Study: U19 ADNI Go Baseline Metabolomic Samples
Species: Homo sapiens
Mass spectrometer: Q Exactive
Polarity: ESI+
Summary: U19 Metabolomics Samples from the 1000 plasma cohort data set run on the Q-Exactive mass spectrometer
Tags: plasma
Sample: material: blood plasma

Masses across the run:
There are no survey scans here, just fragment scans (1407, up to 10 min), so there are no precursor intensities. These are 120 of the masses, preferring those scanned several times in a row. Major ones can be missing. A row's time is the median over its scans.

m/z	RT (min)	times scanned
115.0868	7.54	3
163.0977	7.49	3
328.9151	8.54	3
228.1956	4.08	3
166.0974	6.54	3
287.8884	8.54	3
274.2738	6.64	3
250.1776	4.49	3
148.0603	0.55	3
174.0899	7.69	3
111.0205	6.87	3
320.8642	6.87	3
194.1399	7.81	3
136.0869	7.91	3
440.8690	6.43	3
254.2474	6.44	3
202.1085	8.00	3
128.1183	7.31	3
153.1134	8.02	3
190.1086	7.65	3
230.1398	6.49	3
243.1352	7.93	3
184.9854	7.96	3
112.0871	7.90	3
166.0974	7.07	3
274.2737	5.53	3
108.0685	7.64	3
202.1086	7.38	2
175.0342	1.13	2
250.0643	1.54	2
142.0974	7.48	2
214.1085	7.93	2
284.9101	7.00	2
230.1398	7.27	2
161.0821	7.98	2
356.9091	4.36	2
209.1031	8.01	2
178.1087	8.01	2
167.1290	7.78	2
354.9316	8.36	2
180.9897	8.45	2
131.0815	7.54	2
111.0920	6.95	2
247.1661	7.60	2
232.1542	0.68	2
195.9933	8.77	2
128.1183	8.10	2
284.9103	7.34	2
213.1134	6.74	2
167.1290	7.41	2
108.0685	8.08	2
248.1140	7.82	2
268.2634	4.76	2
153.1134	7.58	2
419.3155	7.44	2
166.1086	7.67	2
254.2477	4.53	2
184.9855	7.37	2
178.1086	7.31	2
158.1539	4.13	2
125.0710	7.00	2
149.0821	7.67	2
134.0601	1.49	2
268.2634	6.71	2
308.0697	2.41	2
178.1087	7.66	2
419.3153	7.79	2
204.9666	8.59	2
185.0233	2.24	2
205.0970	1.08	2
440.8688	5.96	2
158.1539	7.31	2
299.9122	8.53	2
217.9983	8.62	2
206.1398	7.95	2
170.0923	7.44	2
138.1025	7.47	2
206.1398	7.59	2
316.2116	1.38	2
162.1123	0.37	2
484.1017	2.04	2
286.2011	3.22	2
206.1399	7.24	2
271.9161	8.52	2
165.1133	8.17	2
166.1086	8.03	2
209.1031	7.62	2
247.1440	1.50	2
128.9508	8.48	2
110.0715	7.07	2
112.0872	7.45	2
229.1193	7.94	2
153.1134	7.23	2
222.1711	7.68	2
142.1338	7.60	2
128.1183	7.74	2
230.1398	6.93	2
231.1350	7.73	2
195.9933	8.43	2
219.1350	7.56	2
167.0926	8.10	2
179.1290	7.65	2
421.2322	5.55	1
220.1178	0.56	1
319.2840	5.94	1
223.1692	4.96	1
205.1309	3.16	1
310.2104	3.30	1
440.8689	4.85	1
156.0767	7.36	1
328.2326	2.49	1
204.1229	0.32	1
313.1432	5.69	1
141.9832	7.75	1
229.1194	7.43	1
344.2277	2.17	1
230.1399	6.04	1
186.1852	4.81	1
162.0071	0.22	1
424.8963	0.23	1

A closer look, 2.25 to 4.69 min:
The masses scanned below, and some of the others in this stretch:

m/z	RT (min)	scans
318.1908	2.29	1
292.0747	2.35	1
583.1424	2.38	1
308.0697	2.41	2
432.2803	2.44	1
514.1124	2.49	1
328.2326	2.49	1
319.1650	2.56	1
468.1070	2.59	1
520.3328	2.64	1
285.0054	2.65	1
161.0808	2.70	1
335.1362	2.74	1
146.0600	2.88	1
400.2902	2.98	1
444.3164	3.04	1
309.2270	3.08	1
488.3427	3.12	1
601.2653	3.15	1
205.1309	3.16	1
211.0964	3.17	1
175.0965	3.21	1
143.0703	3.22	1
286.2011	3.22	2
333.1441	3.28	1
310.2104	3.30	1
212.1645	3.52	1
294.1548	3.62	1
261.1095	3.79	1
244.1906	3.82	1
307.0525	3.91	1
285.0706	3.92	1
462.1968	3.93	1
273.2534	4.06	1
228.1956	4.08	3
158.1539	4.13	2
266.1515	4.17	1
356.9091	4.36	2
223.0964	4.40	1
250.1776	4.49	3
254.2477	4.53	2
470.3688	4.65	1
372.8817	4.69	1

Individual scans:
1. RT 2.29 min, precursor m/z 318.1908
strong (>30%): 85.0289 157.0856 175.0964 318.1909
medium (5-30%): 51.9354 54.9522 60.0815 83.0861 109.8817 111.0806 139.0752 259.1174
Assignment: Tentatively the lipid CAR 8:1;O2 (C15H27NO6, [M+H]+).
Peaks: 60.0815: C3H10N+; 83.0861: C6H11+; 85.0289: C4H5O2+; 111.0806: C7H11O+; 139.0752: C8H11O2+; 157.0856: C8H13O3+; 175.0964: C8H15O4+; 259.1174: C12H19O6+; 318.1909: precursor

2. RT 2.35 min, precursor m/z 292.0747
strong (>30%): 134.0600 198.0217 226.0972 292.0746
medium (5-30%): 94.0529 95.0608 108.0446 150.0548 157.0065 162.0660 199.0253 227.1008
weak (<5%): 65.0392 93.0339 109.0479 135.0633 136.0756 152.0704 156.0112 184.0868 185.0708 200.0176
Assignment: Ion formula C13H14N3O3S+; adduct and structure open. Likely class: Benzene and substituted derivatives.
Peaks: 65.0392: C5H5+; 93.0339: C6H5O+; 94.0529: C5H6N2+•; 95.0608: C5H7N2+; 108.0446: C6H6NO+; 134.0600: C8H8NO+; 136.0756: C8H10NO+; 150.0548: C8H8NO2+; 152.0704: C8H10NO2+; 156.0112: C6H6NO2S+; 157.0065: C5H5N2O2S+; 162.0660: C8H8N3O+; 184.0868: C11H10N3+; 198.0217: C8H8NO3S+; 226.0972: C13H12N3O+; 292.0746: precursor

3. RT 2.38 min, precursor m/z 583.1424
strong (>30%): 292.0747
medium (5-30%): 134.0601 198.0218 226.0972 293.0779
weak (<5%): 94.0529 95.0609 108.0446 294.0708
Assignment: Ion formula C26H27N6O6S2+; adduct and structure open.

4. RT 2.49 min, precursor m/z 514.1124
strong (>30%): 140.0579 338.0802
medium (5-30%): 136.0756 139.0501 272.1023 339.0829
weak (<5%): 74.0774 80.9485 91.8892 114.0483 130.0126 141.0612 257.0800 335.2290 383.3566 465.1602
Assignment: Mass differences fit C6H8O6 to 338.0802. By mass alone: 139.0501 C6H7N2O2+, 136.0756 C8H10NO+.

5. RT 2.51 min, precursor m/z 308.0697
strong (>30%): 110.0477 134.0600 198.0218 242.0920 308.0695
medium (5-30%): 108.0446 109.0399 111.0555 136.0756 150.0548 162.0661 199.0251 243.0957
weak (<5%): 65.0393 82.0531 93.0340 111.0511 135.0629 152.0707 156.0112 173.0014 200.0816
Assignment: [M+H]+ of C13H13N3O4S; best candidate, uncertain: N-[4-[(3-hydroxy-2-pyridinyl)sulfamoyl]phenyl]acetamide, CC(=O)Nc1ccc(S(=O)(=O)Nc2ncccc2O)cc1. Likely class: Benzene and substituted derivatives.
Peaks: 93.0340: C6H5O+; 108.0446: C6H6NO+; 109.0399: C5H5N2O+; 110.0477: C5H6N2O+•; 111.0555: C5H7N2O+; 134.0600: C8H8NO+; 136.0756: C8H10NO+; 150.0548: C8H8NO2+; 156.0112: C6H6NO2S+; 162.0661: C8H8N3O+; 198.0218: C8H8NO3S+; 242.0920: C13H12N3O2+; 308.0695: precursor
Chance of each structure for C13H13N3O4S [M+H]+: N-[4-[(3-hydroxy-2-pyridinyl)sulfamoyl]phenyl]acetamide, CC(=O)Nc1ccc(S(=O)(=O)Nc2ncccc2O)cc1, p=0.64; N-[4-[(5-hydroxy-2-pyridinyl)sulfamoyl]phenyl]acetamide, CC(=O)Nc1ccc(S(=O)(=O)Nc2ccc(O)cn2)cc1, p=0.08; other, p=0.28

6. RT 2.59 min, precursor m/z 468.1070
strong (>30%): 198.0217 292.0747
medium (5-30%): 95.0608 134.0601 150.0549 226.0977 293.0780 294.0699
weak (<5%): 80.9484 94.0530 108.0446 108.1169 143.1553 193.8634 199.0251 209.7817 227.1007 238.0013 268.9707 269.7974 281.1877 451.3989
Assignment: Ion C19H22N3O9S+, likely [M+H]+ of C19H21N3O9S; structure open.
Peaks: 95.0608: C5H7N2+; 108.0446: C6H6NO+; 134.0601: C8H8NO+; 150.0549: C8H8NO2+; 198.0217: C8H8NO3S+; 226.0977: C13H12N3O+; 292.0747: C13H14N3O3S+; 294.0699: C16H12N3OS+
Chance of each structure for C19H21N3O9S [M+H]+: CC(=O)Nc1ccc(S(=O)(=O)N(c2ccccn2)C2OC(C(=O)O)C(O)C(O)C2O)cc1 (in silico), p=0.23; other, p=0.77

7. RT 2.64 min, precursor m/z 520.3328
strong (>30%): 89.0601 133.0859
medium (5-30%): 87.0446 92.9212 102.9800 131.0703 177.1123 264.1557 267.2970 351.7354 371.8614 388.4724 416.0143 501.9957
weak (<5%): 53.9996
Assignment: [M+NH4]+ of C22H46O12: undecaethylene glycol, OCCOCCOCCOCCOCCOCCOCCOCCOCCOCCOCCO. Likely class: Organooxygen compounds.
Peaks: 87.0446: C4H7O2+; 89.0601: C4H9O2+; 131.0703: C6H11O3+; 133.0859: C6H13O3+; 177.1123: C8H17O4+
Chance of each structure for C22H46O12 [M+NH4]+: undecaethylene glycol, OCCOCCOCCOCCOCCOCCOCCOCCOCCOCCOCCO, p=0.92; other, p=0.08

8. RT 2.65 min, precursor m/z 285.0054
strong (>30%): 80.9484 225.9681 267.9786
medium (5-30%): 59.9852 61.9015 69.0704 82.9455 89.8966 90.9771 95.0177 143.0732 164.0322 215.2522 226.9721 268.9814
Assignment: Reads as inorganic or metal-containing ion.

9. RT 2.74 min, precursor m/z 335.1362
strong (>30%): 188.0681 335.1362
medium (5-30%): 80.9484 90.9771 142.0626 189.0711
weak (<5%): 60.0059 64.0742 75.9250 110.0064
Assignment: Phe-Phe, NC(Cc1ccccc1)C(=O)NC(Cc1ccccc1)C(=O)O or a close isomer (C18H20N2O3, [M+Na]+). Likely class: Carboxylic acids and derivatives.
Peaks: 142.0626: C8H9NNa+; 188.0681: C9H11NNaO2+; 335.1362: precursor

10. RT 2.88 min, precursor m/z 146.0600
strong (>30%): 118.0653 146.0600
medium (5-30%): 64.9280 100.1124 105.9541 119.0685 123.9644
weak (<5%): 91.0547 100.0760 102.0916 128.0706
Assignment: Ion formula C9H8NO+; adduct and structure open. Likely class: Indoles and derivatives.
Peaks: 118.0653: C8H8N+; 146.0600: precursor

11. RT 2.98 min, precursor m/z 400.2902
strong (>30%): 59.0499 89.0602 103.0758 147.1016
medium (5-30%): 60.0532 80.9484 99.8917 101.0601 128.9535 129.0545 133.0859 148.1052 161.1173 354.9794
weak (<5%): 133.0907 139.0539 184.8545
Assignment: Ion C18H42NO8+, likely [M+NH4]+ of C18H38O8; structure open. Likely class: Organooxygen compounds.
Peaks: 59.0499: C3H7O+; 89.0602: C4H9O2+; 101.0601: C5H9O2+; 103.0758: C5H11O2+; 129.0545: C6H9O3+; 133.0859: C6H13O3+; 139.0539: C11H7+; 147.1016: C7H15O3+; 161.1173: C8H17O3+

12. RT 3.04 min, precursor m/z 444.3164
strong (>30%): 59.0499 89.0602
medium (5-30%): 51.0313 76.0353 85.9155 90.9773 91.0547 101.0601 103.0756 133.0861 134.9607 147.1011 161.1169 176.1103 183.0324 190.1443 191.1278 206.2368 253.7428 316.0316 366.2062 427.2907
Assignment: Ion C20H46NO9+, likely [M+NH4]+ of C20H42O9; structure open. Likely class: Organooxygen compounds.
Peaks: 59.0499: C3H7O+; 89.0602: C4H9O2+; 91.0547: C7H7+; 101.0601: C5H9O2+; 103.0756: C5H11O2+; 133.0861: C6H13O3+; 147.1011: C7H15O3+; 161.1169: C8H17O3+; 190.1443: C9H20NO3+; 191.1278: C9H19O4+; 427.2907: C20H43O9+

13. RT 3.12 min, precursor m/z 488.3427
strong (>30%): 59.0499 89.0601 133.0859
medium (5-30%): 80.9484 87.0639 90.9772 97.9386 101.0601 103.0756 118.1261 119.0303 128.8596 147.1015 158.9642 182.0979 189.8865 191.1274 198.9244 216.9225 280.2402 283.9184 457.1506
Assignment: Ion formula probably C22H50NO10+. The call may need more than this one scan.
Peaks: 59.0499: C3H7O+; 89.0601: C4H9O2+; 101.0601: C5H9O2+; 103.0756: C5H11O2+; 133.0859: C6H13O3+; 147.1015: C7H15O3+; 191.1274: C9H19O4+

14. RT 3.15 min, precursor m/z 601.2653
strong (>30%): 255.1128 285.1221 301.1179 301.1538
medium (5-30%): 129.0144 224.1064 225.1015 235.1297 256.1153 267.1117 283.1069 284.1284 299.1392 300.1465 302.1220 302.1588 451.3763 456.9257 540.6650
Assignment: Ion C33H37N4O7+, likely [M+H]+ of C33H36N4O7; structure open. Likely class: Tetrapyrroles and derivatives.
Peaks: 224.1064: C15H14NO+; 225.1015: C14H13N2O+; 235.1297: C9H19N2O5+; 255.1128: C15H15N2O2+; 283.1069: C16H15N2O3+; 284.1284: C17H18NO3+; 299.1392: C17H19N2O3+; 300.1465: C17H20N2O3+•; 301.1179: C16H17N2O4+; 301.1538: C17H21N2O3+

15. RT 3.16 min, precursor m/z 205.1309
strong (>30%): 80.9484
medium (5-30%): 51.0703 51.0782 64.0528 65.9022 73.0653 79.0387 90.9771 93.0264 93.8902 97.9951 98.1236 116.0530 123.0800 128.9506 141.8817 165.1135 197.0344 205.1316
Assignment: Ion formula C10H18N2NaO+; adduct and structure open. This ion alone may not settle the call. Much of the strong signal is not assigned to this ion.

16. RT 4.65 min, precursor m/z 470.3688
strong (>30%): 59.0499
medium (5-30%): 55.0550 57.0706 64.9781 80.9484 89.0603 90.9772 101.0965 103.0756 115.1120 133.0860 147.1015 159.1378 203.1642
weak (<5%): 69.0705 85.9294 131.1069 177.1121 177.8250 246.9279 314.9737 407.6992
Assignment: Ion C23H52NO8+, likely [M+NH4]+ of C23H48O8; structure open. Likely class: Organooxygen compounds.
Peaks: 55.0550: C4H7+; 57.0706: C4H9+; 59.0499: C3H7O+; 69.0705: C5H9+; 89.0603: C4H9O2+; 101.0965: C6H13O+; 103.0756: C5H11O2+; 115.1120: C7H15O+; 131.1069: C7H15O2+; 133.0860: C6H13O3+; 147.1015: C7H15O3+; 159.1378: C9H19O2+; 177.1121: C8H17O4+; 203.1642: C11H23O3+

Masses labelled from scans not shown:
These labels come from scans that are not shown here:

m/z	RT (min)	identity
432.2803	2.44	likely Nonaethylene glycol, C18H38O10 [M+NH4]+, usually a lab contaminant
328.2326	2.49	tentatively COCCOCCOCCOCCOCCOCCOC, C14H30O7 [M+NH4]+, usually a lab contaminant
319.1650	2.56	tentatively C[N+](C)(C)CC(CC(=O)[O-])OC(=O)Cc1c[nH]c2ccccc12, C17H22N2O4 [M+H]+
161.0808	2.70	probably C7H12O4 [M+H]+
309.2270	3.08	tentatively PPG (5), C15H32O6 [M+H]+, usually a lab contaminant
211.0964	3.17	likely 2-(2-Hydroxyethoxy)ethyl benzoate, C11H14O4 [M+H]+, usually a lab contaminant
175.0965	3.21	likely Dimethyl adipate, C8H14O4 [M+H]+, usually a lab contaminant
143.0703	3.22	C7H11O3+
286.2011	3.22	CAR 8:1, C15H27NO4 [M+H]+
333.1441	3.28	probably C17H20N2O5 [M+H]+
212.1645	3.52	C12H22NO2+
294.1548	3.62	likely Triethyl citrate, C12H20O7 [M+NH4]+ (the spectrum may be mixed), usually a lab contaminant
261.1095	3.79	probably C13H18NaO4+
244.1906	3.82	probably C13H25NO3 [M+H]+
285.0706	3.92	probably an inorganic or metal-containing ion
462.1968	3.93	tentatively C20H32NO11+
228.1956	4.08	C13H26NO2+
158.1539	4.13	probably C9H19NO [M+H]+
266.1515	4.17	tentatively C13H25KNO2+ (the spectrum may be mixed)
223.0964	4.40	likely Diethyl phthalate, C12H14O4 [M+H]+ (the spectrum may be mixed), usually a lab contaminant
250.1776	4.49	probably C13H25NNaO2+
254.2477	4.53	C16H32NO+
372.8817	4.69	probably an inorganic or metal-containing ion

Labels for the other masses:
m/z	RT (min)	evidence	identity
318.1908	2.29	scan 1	tentatively CAR 8:1;O2, C15H27NO6 [M+H]+
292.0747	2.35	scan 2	C13H14N3O3S+
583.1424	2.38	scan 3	probably C26H27N6O6S2+
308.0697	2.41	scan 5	tentatively N-[4-[(3-hydroxy-2-pyridinyl)sulfamoyl]phenyl]acetamide, C13H13N3O4S [M+H]+
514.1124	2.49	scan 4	unknown
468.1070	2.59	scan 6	probably C19H21N3O9S [M+H]+
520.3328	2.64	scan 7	undecaethylene glycol, C22H46O12 [M+NH4]+, usually a lab contaminant
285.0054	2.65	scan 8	probably an inorganic or metal-containing ion
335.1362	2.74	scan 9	Phe-Phe or an isomer, C18H20N2O3 [M+Na]+
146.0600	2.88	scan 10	C9H8NO+
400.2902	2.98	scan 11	probably C18H38O8 [M+NH4]+
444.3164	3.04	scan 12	probably C20H42O9 [M+NH4]+
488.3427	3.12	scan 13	tentatively C22H50NO10+
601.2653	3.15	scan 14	probably C33H36N4O7 [M+H]+
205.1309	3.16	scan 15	probably C10H18N2NaO+ (the spectrum may be mixed)
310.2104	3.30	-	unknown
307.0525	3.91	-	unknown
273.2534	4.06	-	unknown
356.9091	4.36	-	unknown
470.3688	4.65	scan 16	probably C23H48O8 [M+NH4]+